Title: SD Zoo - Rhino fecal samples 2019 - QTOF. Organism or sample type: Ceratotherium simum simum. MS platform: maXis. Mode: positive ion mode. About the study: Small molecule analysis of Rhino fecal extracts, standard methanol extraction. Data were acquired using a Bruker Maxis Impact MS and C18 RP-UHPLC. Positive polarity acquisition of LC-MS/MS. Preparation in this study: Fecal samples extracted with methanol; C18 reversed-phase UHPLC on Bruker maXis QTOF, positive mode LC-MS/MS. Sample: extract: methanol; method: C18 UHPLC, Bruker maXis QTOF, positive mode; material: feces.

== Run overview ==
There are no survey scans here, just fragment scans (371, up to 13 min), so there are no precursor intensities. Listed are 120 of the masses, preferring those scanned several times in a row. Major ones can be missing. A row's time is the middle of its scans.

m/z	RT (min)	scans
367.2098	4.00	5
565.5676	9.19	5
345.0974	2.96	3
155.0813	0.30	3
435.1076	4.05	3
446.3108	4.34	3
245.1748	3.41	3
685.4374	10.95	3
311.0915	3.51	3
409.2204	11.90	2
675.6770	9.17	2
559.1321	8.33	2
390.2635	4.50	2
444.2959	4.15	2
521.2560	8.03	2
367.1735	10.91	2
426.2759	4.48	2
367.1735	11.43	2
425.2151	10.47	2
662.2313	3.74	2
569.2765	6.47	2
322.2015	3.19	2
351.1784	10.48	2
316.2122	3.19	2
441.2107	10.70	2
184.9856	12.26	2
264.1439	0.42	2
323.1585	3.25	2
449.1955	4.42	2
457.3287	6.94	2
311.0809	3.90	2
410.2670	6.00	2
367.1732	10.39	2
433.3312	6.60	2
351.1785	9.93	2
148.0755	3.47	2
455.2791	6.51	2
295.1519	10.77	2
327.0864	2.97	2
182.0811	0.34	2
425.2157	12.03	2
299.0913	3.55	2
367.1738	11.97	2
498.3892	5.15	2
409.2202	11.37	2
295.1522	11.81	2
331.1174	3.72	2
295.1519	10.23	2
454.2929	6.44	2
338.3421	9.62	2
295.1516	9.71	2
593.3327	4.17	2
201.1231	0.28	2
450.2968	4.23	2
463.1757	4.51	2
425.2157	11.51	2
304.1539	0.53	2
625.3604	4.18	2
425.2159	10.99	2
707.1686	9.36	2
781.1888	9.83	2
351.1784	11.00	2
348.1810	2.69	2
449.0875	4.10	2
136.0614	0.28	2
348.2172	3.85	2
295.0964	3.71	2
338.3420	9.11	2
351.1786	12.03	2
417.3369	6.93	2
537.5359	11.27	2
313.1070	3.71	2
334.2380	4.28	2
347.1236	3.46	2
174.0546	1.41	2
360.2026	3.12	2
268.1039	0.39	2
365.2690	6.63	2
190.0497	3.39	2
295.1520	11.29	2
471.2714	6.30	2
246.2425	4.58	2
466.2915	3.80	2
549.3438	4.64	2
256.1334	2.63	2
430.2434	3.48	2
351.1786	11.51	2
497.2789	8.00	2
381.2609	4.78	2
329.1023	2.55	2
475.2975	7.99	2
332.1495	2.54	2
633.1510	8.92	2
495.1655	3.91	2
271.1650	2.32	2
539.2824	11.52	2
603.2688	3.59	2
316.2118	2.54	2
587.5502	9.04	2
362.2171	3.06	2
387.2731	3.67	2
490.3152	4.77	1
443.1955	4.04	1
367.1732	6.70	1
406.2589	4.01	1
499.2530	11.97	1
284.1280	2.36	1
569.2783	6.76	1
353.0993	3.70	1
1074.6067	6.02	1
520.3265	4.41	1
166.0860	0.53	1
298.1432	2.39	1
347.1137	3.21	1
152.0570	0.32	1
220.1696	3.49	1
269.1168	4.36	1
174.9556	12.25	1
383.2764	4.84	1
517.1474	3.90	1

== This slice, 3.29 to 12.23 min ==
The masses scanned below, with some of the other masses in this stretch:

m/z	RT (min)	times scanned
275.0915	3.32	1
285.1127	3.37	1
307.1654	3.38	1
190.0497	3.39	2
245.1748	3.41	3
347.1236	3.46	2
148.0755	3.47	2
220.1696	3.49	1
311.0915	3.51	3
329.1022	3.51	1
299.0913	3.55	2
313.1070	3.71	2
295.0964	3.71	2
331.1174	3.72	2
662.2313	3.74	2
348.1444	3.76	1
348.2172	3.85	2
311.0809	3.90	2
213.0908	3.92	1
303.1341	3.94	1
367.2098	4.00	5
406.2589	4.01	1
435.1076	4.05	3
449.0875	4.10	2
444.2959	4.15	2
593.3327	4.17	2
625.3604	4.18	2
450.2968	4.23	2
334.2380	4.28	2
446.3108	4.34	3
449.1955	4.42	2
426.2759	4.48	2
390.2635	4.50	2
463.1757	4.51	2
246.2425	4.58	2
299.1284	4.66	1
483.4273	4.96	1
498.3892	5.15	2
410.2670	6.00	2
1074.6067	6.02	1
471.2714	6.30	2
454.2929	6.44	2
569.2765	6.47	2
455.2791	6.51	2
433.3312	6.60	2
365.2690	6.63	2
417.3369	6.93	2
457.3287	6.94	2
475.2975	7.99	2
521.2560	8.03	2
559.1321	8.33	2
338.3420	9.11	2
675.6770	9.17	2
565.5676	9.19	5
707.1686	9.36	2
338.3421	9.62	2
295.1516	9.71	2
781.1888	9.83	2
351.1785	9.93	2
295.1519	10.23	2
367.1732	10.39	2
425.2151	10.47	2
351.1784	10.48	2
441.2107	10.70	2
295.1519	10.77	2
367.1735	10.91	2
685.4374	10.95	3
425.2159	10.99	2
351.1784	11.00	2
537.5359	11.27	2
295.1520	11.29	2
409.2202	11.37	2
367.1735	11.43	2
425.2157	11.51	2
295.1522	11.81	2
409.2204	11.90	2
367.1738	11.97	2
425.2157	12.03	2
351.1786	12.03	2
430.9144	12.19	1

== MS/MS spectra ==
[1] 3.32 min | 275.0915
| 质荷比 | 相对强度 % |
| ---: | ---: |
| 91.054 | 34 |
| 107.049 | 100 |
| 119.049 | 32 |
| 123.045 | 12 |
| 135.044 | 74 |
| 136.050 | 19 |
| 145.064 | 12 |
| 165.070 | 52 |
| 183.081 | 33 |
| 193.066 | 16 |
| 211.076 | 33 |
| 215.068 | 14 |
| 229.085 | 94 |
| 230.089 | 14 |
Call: C15H15O5+; most likely C15H14O5 as [M+H]+. No structure assigned.
Chance of each structure for C15H14O5 [M+H]+: O=C(O)C(Cc1ccc(O)cc1)c1cc(O)cc(O)c1 (in silico), p=6%; 3-(2,4-dihydroxyphenyl)-2-(4-hydroxyphenyl)propanoic acid, O=C(O)C(Cc1ccc(O)cc1O)c1ccc(O)cc1, p=3%; O=C(O)C(Cc1cccc(O)c1)c1cc(O)cc(O)c1 (in silico), p=3%; other, p=88%
Fragment ions: 91.054 C7H7+; 107.049 C7H7O+; 119.049 C8H7O+; 123.045 C7H7O2+; 135.044 C8H7O2+; 145.064 C10H9O+; 165.070 C13H9+; 183.081 C13H11O+ (loss of C2H4O4); 211.076 C14H11O2+ (loss of CH2O2 + H2O); 229.085 C14H13O3+ (loss of CH2O2)

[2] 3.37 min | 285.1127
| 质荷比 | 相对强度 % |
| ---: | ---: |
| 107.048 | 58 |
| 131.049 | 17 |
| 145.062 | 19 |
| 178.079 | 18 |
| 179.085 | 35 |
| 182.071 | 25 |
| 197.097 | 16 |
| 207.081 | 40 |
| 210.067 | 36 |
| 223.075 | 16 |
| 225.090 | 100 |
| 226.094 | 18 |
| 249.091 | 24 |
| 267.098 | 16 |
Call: C17H17O4+; most likely C17H16O4 as [M+H]+. No structure assigned.
Fragment ions: 107.048 C7H7O+; 131.049 C9H7O+; 179.085 C14H11+; 182.071 C13H10O+•; 197.097 C14H13O+ (loss of C3H4O3); 207.081 C15H11O+ (loss of C2H6O3); 210.067 C14H10O2+•; 223.075 C15H11O2+ (loss of C2H6O2); 225.090 C15H13O2+ (loss of C2H4O2); 249.091 C17H13O2+ (loss of 2 H2O)

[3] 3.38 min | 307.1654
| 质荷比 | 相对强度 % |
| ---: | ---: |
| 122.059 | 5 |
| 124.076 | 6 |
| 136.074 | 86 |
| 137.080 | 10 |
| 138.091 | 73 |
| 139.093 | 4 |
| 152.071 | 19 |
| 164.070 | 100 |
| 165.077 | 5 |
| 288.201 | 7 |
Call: Composition C16H23N2O4+; not identified further.
Fragment ions: 122.059 C7H8NO+; 124.076 C7H10NO+; 136.074 C8H10NO+; 138.091 C8H12NO+; 152.071 C8H10NO2+; 164.070 C9H10NO2+

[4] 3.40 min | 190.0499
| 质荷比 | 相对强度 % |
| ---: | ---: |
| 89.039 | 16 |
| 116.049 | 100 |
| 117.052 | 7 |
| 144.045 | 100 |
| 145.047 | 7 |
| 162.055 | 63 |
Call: Level 2: Kynurenic acid | C10H7NO3 | [M+H]+ | c12ccccc1nc(C(=O)O)cc2O.
Fragment ions: 89.039 C7H5+; 116.049 C8H6N+ (loss of C2H2O3); 144.045 C9H6NO+ (loss of CH2O2); 162.055 C9H8NO2+ (loss of CO)

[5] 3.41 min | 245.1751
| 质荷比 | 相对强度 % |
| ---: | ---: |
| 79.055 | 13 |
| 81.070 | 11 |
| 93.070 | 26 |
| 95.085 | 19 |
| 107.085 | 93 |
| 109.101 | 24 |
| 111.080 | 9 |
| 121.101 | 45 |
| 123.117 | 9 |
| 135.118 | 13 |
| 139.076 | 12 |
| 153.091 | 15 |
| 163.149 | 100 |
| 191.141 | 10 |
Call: C13H25O4+; most likely C13H24O4 as [M+H]+. No structure assigned. Likely class: Prenol lipids.
Fragment ions: 79.055 C6H7+; 81.070 C6H9+; 93.070 C7H9+; 95.085 C7H11+; 107.085 C8H11+; 109.101 C8H13+; 111.080 C7H11O+; 121.101 C9H13+; 123.117 C9H15+; 135.118 C10H15+; 163.149 C12H19+

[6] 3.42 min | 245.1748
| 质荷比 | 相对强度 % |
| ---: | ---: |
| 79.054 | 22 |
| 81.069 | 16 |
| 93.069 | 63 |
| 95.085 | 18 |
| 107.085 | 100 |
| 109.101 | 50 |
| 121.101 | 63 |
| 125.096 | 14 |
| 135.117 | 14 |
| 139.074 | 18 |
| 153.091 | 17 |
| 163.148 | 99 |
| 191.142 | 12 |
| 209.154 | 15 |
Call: C13H25O4+; most likely C13H24O4 as [M+H]+. No structure assigned.
Fragment ions: 79.054 C6H7+; 81.069 C6H9+; 93.069 C7H9+; 95.085 C7H11+; 107.085 C8H11+; 109.101 C8H13+; 121.101 C9H13+; 125.096 C8H13O+; 135.117 C10H15+; 163.148 C12H19+; 191.142 C13H19O+ (loss of 3 H2O); 209.154 C13H21O2+ (loss of 2 H2O)

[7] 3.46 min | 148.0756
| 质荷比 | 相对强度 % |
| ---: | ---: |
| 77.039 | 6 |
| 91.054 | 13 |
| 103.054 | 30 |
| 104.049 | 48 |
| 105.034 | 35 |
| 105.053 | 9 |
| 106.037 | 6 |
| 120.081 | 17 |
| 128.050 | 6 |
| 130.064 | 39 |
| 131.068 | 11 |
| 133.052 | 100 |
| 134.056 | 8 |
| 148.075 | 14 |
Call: Level 2: 3-methyl-2-oxindole | C9H9NO | [M+H]+ | CC1C(=O)Nc2ccccc21 Could also be Cc1c(O)[nH]c2ccccc12.
Fragment ions: 77.039 C6H5+ (loss of C3H5NO); 91.054 C7H7+ (loss of C2H3NO); 103.054 C8H7+ (loss of CH3NO); 104.049 C7H6N+ (loss of C2H4O); 105.034 C7H5O+ (loss of C2H5N); 120.081 C8H10N+ (loss of CO); 130.064 C9H8N+ (loss of H2O); 133.052 C8H7NO+•; 148.075 C9H10NO+ precursor

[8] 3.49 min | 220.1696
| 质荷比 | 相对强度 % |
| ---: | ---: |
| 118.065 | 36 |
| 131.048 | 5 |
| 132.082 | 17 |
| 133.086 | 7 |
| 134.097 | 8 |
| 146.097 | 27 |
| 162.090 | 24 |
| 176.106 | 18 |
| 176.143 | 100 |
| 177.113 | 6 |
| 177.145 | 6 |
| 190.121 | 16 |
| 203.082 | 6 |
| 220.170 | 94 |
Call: C14H22NO+; most likely C14H21NO as [M+H]+. No structure assigned.
Chance of each structure for C14H21NO [M+H]+: 4-(4-butylphenyl)morpholine, CCCCc1ccc(N2CCOCC2)cc1, p=14%; 4-[4-(2-methylpropyl)phenyl]morpholine, CC(C)Cc1ccc(N2CCOCC2)cc1, p=5%; 4-[3-(2-methylpropyl)phenyl]morpholine, CC(C)Cc1cccc(N2CCOCC2)c1, p=4%; other, p=77%
Fragment ions: 118.065 C8H8N+; 132.082 C9H10N+ (loss of C5H12O); 134.097 C9H12N+ (loss of C5H10O); 146.097 C10H12N+ (loss of C4H10O); 162.090 C10H12NO+ (loss of C4H10); 176.106 C11H14NO+ (loss of C3H8); 176.143 C12H18N+ (loss of C2H4O); 220.170 C14H22NO+ precursor

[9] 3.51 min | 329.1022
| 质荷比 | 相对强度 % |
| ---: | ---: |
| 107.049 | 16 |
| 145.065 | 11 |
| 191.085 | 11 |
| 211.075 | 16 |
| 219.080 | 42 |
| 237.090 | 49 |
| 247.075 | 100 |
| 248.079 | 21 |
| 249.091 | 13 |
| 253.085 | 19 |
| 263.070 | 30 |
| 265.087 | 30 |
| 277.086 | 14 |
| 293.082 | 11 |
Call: C18H17O6+; most likely C18H16O6 as [M+H]+. No structure assigned.
Fragment ions: 107.049 C7H7O+; 145.065 C10H9O+; 191.085 C15H11+; 211.075 C14H11O2+; 219.080 C16H11O+; 237.090 C16H13O2+ (loss of C2H4O4); 247.075 C17H11O2+; 249.091 C17H13O2+ (loss of CH4O4); 253.085 C16H13O3+ (loss of C2H4O3); 263.070 C17H11O3+; 265.087 C17H13O3+ (loss of CH2O2 + H2O); 293.082 C18H13O4+ (loss of 2 H2O)

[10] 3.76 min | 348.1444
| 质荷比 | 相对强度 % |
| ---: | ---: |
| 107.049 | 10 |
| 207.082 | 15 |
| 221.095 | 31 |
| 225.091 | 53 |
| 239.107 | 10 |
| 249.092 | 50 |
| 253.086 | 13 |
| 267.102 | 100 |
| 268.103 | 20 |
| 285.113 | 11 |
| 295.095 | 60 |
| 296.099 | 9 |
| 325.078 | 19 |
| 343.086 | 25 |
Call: C18H22NO6+; most likely C18H18O6 as [M+NH4]+. No structure assigned.
Fragment ions: 107.049 C7H7O+; 221.095 C16H13O+; 225.091 C15H13O2+; 239.107 C16H15O2+; 249.092 C17H13O2+; 253.086 C16H13O3+; 267.102 C17H15O3+; 285.113 C17H17O4+ (loss of CH5NO2); 295.095 C18H15O4+ (loss of 2 H2O + NH3)

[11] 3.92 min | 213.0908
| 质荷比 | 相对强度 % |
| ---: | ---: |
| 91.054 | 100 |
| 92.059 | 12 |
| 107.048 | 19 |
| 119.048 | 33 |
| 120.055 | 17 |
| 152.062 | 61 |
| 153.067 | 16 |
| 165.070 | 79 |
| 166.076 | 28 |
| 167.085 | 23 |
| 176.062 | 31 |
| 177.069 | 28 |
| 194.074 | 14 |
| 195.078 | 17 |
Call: C14H13O2+; most likely C14H12O2 as [M+H]+. No structure assigned.
Chance of each structure for C14H12O2 [M+H]+: 3-[(E)-2-(4-hydroxyphenyl)ethenyl]phenol, Oc1ccc(C=Cc2cccc(O)c2)cc1, p=8%; stilbene-4,4'-diol, Oc1ccc(C=Cc2ccc(O)cc2)cc1, p=7%; other, p=85%
Fragment ions: 91.054 C7H7+; 107.048 C7H7O+; 119.048 C8H7O+ (loss of C6H6O); 152.062 C12H8+•; 165.070 C13H9+ (loss of CH4O2); 167.085 C13H11+ (loss of CH2O2); 176.062 C14H8+•; 177.069 C14H9+ (loss of 2 H2O); 194.074 C14H10O+•

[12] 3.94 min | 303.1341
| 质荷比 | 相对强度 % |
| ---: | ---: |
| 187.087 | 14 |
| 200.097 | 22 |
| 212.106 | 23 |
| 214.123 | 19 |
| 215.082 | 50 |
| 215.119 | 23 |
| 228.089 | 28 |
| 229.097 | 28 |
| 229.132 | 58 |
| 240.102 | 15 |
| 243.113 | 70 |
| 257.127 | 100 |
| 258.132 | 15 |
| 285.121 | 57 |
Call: C16H19N2O4+; most likely C16H18N2O4 as [M+H]+. No structure assigned.
Chance of each structure for C16H18N2O4 [M+H]+: C=CC1=C(C)C(=O)NC1=CC1=C(C)C(CCC(=O)O)C(=O)N1, p=14%; C=CC1=C(C)C(=CC2=C(C)C(CCC(=O)O)C(=O)N2)NC1=O, p=13%; other, p=73%
Fragment ions: 187.087 C11H11N2O+; 212.106 C14H14NO+ (loss of C2H5NO3); 214.123 C14H16NO+ (loss of C2H3NO3); 215.082 C12H11N2O2+ (loss of C4H8O2); 215.119 C13H15N2O+ (loss of C3H4O3); 228.089 C13H12N2O2+•; 229.097 C13H13N2O2+ (loss of C3H6O2); 229.132 C14H17N2O+ (loss of C2H2O3); 240.102 C15H14NO2+ (loss of CH5NO2); 243.113 C14H15N2O2+ (loss of C2H4O2); 257.127 C15H17N2O2+ (loss of CH2O2); 285.121 C16H17N2O3+ (loss of H2O)

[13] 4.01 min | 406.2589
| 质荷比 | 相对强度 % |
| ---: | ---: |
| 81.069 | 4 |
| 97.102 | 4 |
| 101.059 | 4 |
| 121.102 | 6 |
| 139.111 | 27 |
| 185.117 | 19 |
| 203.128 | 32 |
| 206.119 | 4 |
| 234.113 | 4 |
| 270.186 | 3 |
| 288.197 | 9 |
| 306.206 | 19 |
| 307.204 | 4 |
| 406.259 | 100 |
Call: Ion formula probably C23H36NO5+. This scan alone may not settle the call.
Fragment ions: 81.069 C6H9+; 97.102 C7H13+; 101.059 C5H9O2+; 121.102 C9H13+; 139.111 C9H15O+; 185.117 C10H17O3+; 203.128 C10H19O4+; 234.113 C13H16NO3+; 270.186 C18H24NO+; 288.197 C18H26NO2+; 306.206 C18H28NO3+; 307.204 C22H27O+; 406.259 C23H36NO5+ precursor

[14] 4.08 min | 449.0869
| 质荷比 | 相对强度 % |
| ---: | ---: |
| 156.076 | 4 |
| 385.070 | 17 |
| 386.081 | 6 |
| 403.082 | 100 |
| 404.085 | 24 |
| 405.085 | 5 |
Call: C24H17O9+; most likely C24H16O9 as [M+H]+. No structure assigned.
Chance of each structure for C24H16O9 [M+H]+: CC(C(=O)O)c1c(O)cc2c(c1C(=O)O)C1(OC(=O)c3ccccc31)c1ccc(O)cc1O2, p=4%; 11-O-Demethyl-6-deoxypradinone I, Cc1cc2c(c(O)c1C(=O)O)-c1c(cc3c(c1O)C(=O)c1cc(O)cc(O)c1C3=O)CC2O, p=4%; CC(C(=O)O)c1ccc2c(c1C(=O)O)C(=O)OC21c2ccc(O)cc2Oc2cc(O)ccc21, p=4%; other, p=88%
Fragment ions: 385.070 C23H13O6+ (loss of CH2O2 + H2O); 403.082 C23H15O7+ (loss of CH2O2)

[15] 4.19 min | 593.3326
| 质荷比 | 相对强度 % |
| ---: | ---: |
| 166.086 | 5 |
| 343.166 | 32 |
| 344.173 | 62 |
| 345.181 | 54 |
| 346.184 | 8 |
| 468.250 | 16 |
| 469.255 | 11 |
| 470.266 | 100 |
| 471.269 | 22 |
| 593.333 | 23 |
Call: C33H45N4O6+; most likely C33H44N4O6 as [M+H]+. No structure assigned.
Chance of each structure for C33H44N4O6 [M+H]+: Urobilinogen, CCC1=C(C)C(Cc2[nH]c(Cc3[nH]c(CC4NC(=O)C(C)=C4CC)c(C)c3CCC(=O)O)c(CCC(=O)O)c2C)NC1=O, p=49%; CCC1=C(C)C(Cc2[nH]c(Cc3[nH]c(CC4NC(=O)C(CC)=C4C)c(C)c3CCC(=O)O)c(CCC(=O)O)c2C)NC1=O, p=3%; CCC=C(C)C(Cc1[nH]c(C=C2N=C(CC3NC(=O)C(C)=C3CC)C(C)=C2CCC(=O)O)c(CCC(=O)O)c1C)NC=O, p=3%; other, p=45%
Fragment ions: 166.086 C9H12NO2+; 343.166 C19H23N2O4+; 345.181 C19H25N2O4+; 469.255 C28H37O6+; 593.333 C33H45N4O6+ precursor

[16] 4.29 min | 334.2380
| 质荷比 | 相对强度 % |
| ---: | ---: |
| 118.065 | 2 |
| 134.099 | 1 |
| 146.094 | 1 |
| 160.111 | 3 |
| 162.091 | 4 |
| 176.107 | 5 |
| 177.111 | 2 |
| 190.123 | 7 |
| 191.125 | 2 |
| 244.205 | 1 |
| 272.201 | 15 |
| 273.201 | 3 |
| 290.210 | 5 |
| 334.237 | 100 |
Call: C20H32NO3+; most likely C20H31NO3 as [M+H]+. No structure assigned.
Fragment ions: 118.065 C8H8N+; 160.111 C11H14N+; 162.091 C10H12NO+; 176.107 C11H14NO+; 190.123 C12H16NO+; 244.205 C17H26N+ (loss of C3H6O3); 272.201 C18H26NO+ (loss of C2H6O2); 290.210 C18H28NO2+ (loss of C2H4O); 334.237 C20H32NO3+ precursor

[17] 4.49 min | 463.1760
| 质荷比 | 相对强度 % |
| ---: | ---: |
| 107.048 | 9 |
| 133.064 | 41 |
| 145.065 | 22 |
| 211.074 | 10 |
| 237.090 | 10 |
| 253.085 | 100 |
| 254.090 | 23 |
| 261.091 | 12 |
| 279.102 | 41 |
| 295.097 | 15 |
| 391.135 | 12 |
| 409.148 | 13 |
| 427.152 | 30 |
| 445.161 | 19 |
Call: Composition C27H27O7+; not identified further.
Fragment ions: 107.048 C7H7O+; 133.064 C9H9O+; 145.065 C10H9O+; 211.074 C14H11O2+; 237.090 C16H13O2+; 253.085 C16H13O3+; 261.091 C18H13O2+; 279.102 C18H15O3+; 295.097 C18H15O4+; 427.152 C27H23O5+ (loss of 2 H2O); 445.161 C27H25O6+ (loss of H2O)

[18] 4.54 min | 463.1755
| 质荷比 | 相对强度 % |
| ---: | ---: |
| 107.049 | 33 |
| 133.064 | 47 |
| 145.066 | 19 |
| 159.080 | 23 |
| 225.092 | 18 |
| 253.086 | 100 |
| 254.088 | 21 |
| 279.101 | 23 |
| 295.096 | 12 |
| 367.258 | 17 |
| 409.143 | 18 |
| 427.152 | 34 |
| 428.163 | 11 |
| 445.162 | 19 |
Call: Composition C27H27O7+; not identified further.
Fragment ions: 107.049 C7H7O+; 133.064 C9H9O+; 159.080 C11H11O+; 225.092 C15H13O2+; 253.086 C16H13O3+; 279.101 C18H15O3+; 295.096 C18H15O4+; 409.143 C27H21O4+ (loss of 3 H2O); 427.152 C27H23O5+ (loss of 2 H2O); 428.163 C27H24O5+•; 445.162 C27H25O6+ (loss of H2O)

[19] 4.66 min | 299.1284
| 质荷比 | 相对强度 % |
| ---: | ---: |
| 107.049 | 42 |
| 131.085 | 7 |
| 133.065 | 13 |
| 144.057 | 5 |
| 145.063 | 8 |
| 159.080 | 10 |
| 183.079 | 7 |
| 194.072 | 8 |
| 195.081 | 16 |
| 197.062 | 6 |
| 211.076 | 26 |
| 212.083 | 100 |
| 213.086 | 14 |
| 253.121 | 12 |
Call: Formula C18H18O4 ([M+H]+), rings plus double bonds: 10. No structure assigned.
Fragment ions: 107.049 C7H7O+; 131.085 C10H11+; 133.065 C9H9O+; 145.063 C10H9O+; 159.080 C11H11O+; 183.079 C13H11O+; 195.081 C14H11O+; 211.076 C14H11O2+ (loss of C4H8O2); 212.083 C14H12O2+•; 253.121 C17H17O2+ (loss of CH2O2)

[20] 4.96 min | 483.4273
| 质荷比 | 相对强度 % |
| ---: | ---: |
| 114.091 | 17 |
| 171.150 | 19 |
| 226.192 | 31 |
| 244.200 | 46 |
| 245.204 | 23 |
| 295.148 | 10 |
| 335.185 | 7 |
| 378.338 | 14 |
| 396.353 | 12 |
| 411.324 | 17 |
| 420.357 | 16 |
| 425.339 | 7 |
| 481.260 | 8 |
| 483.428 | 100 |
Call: No confident match or formula.

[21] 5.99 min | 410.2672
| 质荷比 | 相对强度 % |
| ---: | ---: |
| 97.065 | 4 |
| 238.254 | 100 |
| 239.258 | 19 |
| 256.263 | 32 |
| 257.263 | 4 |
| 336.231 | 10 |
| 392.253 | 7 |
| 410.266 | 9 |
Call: [M+H]+ of LPE O-14:1, C19H40NO6P.
Fragment ions: 97.065 C6H9O+; 238.254 C16H32N+; 256.263 C16H34NO+; 336.231 C16H35NO4P+ (loss of C3H6O2); 392.253 C19H39NO5P+ (loss of H2O); 410.266 C19H41NO6P+ precursor

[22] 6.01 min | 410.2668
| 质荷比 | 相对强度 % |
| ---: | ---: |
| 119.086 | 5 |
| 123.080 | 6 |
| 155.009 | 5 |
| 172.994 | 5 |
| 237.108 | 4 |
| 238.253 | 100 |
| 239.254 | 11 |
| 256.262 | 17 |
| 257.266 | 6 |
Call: C19H41NO6P+; most likely C19H40NO6P as [M+H]+. No structure assigned.
Fragment ions: 119.086 C9H11+; 123.080 C8H11O+; 155.009 C3H8O5P+; 238.253 C16H32N+; 256.262 C16H34NO+

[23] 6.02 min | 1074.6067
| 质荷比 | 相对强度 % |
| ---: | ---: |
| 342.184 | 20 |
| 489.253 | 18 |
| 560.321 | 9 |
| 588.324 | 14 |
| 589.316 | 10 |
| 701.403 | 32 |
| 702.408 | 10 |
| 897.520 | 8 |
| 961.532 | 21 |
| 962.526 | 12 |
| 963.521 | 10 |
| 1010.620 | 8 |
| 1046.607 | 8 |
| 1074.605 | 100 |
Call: [M+H]+ of C56H83N9O10S; a weak lead is CCC(C)C1N=C(O)C(CC(C)C)N=C(O)C(CC[S+](C)[O-])N=C(O)C(C(C)CC)N=C(O)C(C(C)C)N=C(O)C(Cc2ccccc2)N=C(O)C(Cc2ccccc2)N=C(O)C2CCCN2C(=O)C2CCCN2C1=O or something close to it.
Fragment ions: 1046.607 C55H84N9O9S+ (loss of CO); 1074.605 C56H84N9O10S+ precursor

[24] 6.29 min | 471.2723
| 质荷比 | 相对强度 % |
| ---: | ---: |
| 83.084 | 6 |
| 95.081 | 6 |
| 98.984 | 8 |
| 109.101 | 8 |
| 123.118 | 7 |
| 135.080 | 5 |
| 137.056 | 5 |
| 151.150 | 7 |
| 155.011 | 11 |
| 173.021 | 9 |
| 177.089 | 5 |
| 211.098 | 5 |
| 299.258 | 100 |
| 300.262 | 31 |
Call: [M+H]+ of LPG 15:0, C21H43O9P.
Fragment ions: 98.984 H4O4P+; 109.101 C8H13+; 123.118 C9H15+; 135.080 C9H11O+; 155.011 C3H8O5P+; 173.021 C3H10O6P+; 299.258 C18H35O3+

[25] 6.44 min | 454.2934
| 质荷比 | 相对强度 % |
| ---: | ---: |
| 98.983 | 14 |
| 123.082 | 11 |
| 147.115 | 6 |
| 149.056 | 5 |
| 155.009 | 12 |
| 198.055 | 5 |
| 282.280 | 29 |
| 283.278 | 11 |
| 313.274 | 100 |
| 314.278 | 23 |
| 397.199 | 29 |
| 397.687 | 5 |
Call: lysophosphatidylethanolamine; LPE 16:0; C21H44NO7P; [M+H]+.
Fragment ions: 98.983 H4O4P+; 155.009 C3H8O5P+; 282.280 C18H36NO+; 313.274 C19H37O3+

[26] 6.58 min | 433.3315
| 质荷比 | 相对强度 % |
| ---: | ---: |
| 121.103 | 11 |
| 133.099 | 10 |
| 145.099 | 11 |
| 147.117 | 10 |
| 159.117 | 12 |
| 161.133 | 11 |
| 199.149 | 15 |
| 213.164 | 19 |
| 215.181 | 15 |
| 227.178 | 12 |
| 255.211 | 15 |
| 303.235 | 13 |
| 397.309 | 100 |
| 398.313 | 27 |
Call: Putatively trihydroxycholestanoic acid (C27H46O5, [M+H-H2O]+): CC(CCCC(C)C1CCC2C3C(O)CC4CC(O)CCC4(C)C3CC(O)C12C)C(=O)O.
Fragment ions: 147.117 C11H15+; 159.117 C12H15+; 161.133 C12H17+; 199.149 C15H19+; 213.164 C16H21+; 215.181 C16H23+; 227.178 C17H23+; 255.211 C19H27+; 397.309 C27H41O2+ (loss of 2 H2O)

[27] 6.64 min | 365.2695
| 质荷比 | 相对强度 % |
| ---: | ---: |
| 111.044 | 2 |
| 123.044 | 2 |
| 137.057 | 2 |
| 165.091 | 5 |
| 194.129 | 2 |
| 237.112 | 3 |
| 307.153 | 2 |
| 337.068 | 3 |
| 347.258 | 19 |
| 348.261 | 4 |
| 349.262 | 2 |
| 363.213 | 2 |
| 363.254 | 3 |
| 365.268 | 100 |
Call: C22H37O4+; most likely C22H36O4 as [M+H]+. No structure assigned.
Fragment ions: 111.044 C6H7O2+; 123.044 C7H7O2+; 165.091 C10H13O2+; 194.129 C12H18O2+•; 237.112 C13H17O4+; 347.258 C22H35O3+ (loss of H2O); 365.268 C22H37O4+ precursor

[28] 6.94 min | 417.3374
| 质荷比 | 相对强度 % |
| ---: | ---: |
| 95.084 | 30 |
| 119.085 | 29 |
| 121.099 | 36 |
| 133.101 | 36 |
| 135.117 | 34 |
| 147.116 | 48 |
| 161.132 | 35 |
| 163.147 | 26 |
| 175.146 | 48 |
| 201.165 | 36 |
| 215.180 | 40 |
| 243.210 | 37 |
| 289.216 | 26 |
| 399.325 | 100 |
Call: Composition C27H45O3+; not identified further. Likely class: Steroids and steroid derivatives.
Fragment ions: 119.085 C9H11+; 133.101 C10H13+; 135.117 C10H15+; 147.116 C11H15+; 161.132 C12H17+; 163.147 C12H19+; 201.165 C15H21+; 215.180 C16H23+; 243.210 C18H27+; 289.216 C19H29O2+; 399.325 C27H43O2+ (loss of H2O)

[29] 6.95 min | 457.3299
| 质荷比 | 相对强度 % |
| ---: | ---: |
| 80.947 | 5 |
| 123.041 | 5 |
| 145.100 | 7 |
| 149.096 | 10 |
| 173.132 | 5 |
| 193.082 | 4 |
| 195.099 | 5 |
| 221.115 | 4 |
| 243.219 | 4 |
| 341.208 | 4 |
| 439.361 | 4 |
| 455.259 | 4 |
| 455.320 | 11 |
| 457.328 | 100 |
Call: Ion formula probably C29H45O4+. This scan alone may not settle the call.

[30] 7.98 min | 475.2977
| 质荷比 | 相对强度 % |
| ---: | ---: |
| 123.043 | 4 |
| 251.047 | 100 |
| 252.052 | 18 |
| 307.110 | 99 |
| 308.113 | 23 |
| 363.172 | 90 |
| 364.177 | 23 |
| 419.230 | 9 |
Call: C28H44O4P+; most likely C28H43O4P as [M+H]+. No structure assigned. Likely class: Organic phosphoric acids and derivatives.
Fragment ions: 307.110 C16H20O4P+; 363.172 C20H28O4P+

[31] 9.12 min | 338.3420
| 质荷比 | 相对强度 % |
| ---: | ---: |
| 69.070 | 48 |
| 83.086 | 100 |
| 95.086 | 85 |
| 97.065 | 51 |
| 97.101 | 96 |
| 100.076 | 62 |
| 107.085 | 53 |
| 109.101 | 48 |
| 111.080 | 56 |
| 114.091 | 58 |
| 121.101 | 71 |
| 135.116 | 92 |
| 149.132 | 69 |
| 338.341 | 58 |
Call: Composition C22H44NO+; not identified further. Likely class: Fatty Acyls. Possibly formed in the source.
Fragment ions: 69.070 C5H9+; 83.086 C6H11+; 95.086 C7H11+; 97.065 C6H9O+; 97.101 C7H13+; 100.076 C5H10NO+; 107.085 C8H11+; 109.101 C8H13+; 111.080 C7H11O+; 114.091 C6H12NO+; 121.101 C9H13+; 135.116 C10H15+; 149.132 C11H17+; 338.341 C22H44NO+ precursor

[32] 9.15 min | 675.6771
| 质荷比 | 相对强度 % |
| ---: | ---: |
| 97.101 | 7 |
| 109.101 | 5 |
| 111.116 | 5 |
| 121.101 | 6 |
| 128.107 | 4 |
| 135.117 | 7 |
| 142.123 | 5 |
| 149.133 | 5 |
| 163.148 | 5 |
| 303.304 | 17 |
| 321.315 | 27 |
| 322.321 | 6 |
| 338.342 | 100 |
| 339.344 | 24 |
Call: Composition C44H87N2O2+; not identified further. Likely class: Fatty Acyls.
Fragment ions: 97.101 C7H13+; 109.101 C8H13+; 111.116 C8H15+; 121.101 C9H13+; 128.107 C7H14NO+; 135.117 C10H15+; 142.123 C8H16NO+; 149.133 C11H17+; 163.148 C12H19+; 303.304 C22H39+; 321.315 C22H41O+; 338.342 C22H44NO+

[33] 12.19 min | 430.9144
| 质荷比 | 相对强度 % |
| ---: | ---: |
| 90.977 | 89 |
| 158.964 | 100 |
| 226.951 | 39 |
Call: Reads as salt cluster ion.

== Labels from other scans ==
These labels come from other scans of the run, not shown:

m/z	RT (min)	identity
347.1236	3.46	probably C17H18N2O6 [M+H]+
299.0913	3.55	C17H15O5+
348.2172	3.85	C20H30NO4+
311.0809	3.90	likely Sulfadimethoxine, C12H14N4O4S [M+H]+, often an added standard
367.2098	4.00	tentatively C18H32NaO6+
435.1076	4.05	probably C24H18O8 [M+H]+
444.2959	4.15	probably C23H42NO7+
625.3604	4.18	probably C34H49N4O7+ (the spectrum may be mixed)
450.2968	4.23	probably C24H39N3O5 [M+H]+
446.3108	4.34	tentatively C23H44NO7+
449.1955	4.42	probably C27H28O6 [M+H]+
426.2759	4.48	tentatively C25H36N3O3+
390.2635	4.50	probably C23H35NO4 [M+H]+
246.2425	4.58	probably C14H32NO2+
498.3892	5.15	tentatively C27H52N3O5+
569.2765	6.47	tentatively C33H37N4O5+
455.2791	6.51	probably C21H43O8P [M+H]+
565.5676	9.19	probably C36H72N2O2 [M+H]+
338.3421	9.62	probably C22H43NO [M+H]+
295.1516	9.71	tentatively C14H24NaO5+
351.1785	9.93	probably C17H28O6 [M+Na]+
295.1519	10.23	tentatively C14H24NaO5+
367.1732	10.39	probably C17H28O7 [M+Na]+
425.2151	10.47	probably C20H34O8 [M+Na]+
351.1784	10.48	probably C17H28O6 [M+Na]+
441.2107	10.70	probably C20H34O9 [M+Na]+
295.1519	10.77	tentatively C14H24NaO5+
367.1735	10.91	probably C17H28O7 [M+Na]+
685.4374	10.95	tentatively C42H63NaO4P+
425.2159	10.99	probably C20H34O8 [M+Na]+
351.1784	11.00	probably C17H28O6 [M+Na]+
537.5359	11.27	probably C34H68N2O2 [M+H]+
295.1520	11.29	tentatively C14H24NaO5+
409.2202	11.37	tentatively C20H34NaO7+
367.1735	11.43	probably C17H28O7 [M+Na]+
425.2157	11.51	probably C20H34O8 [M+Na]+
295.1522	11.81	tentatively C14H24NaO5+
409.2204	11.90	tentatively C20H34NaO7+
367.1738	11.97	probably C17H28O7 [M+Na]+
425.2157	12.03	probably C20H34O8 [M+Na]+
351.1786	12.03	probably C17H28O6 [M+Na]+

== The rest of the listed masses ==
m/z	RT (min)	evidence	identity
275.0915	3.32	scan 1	probably C15H14O5 [M+H]+
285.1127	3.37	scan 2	probably C17H16O4 [M+H]+
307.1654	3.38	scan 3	C16H23N2O4+
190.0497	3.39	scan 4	putatively Kynurenic acid, C10H7NO3 [M+H]+
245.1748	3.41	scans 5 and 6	probably C13H24O4 [M+H]+
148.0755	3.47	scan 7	putatively 3-methyl-2-oxindole or an isomer, C9H9NO [M+H]+
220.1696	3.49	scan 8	probably C14H21NO [M+H]+
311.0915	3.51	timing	probably [M+H-H2O]+ of the molecule that gives 329.1022 (C18H16O6)
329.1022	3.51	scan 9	probably C18H16O6 [M+H]+
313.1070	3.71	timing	probably [M+H-H2O]+ of the molecule that gives 348.1444 (C18H18O6)
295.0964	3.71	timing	probably [M+H-2H2O]+ of the molecule that gives 348.1444 (C18H18O6)
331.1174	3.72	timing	probably [M+H]+ of the molecule that gives 348.1444 (C18H18O6)
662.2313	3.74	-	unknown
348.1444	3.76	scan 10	probably C18H18O6 [M+NH4]+
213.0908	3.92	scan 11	probably C14H12O2 [M+H]+
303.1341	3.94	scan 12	probably C16H18N2O4 [M+H]+
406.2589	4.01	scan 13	tentatively C23H36NO5+
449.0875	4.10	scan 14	probably C24H16O9 [M+H]+
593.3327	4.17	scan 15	probably C33H44N4O6 [M+H]+
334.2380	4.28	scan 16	probably C20H31NO3 [M+H]+
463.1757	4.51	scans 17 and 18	C27H27O7+
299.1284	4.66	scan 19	probably C18H18O4 [M+H]+
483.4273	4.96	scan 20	unknown
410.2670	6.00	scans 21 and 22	LPE O-14:1, C19H40NO6P [M+H]+
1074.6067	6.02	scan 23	tentatively CCC(C)C1N=C(O)C(CC(C)C)N=C(O)C(CC[S+](C)[O-])N=C(O)C(C(C)CC)N=C(O)C(C(C)C)N=C(O)C(Cc2ccccc2)N=C(O)C(Cc2ccccc2)N=C(O)C2CCCN2C(=O)C2CCCN2C1=O or an isomer, C56H83N9O10S [M+H]+
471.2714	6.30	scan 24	LPG 15:0, C21H43O9P [M+H]+
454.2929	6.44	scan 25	LPE 16:0, C21H44NO7P [M+H]+
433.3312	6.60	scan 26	putatively trihydroxycholestanoic acid, C27H46O5 [M+H-H2O]+
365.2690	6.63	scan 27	probably C22H36O4 [M+H]+
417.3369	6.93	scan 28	C27H45O3+
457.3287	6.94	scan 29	tentatively C29H45O4+
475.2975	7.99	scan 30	probably C28H43O4P [M+H]+
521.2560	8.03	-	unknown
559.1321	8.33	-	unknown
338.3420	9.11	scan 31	C22H44NO+
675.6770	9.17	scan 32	C44H87N2O2+
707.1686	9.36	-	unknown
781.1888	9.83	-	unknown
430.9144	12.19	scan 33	probably a salt cluster ion

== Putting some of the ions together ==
- At 3.51 min, 2 masses probably come from one molecule, C18H16O6: 329.1022 [M+H]+ and 311.0915 [M+H-H2O]+.
- At 3.76 min, 4 masses probably come from one molecule, C18H18O6: 348.1444 [M+NH4]+, 331.1174 [M+H]+, 313.1070 [M+H-H2O]+ and 295.0964 [M+H-2H2O]+.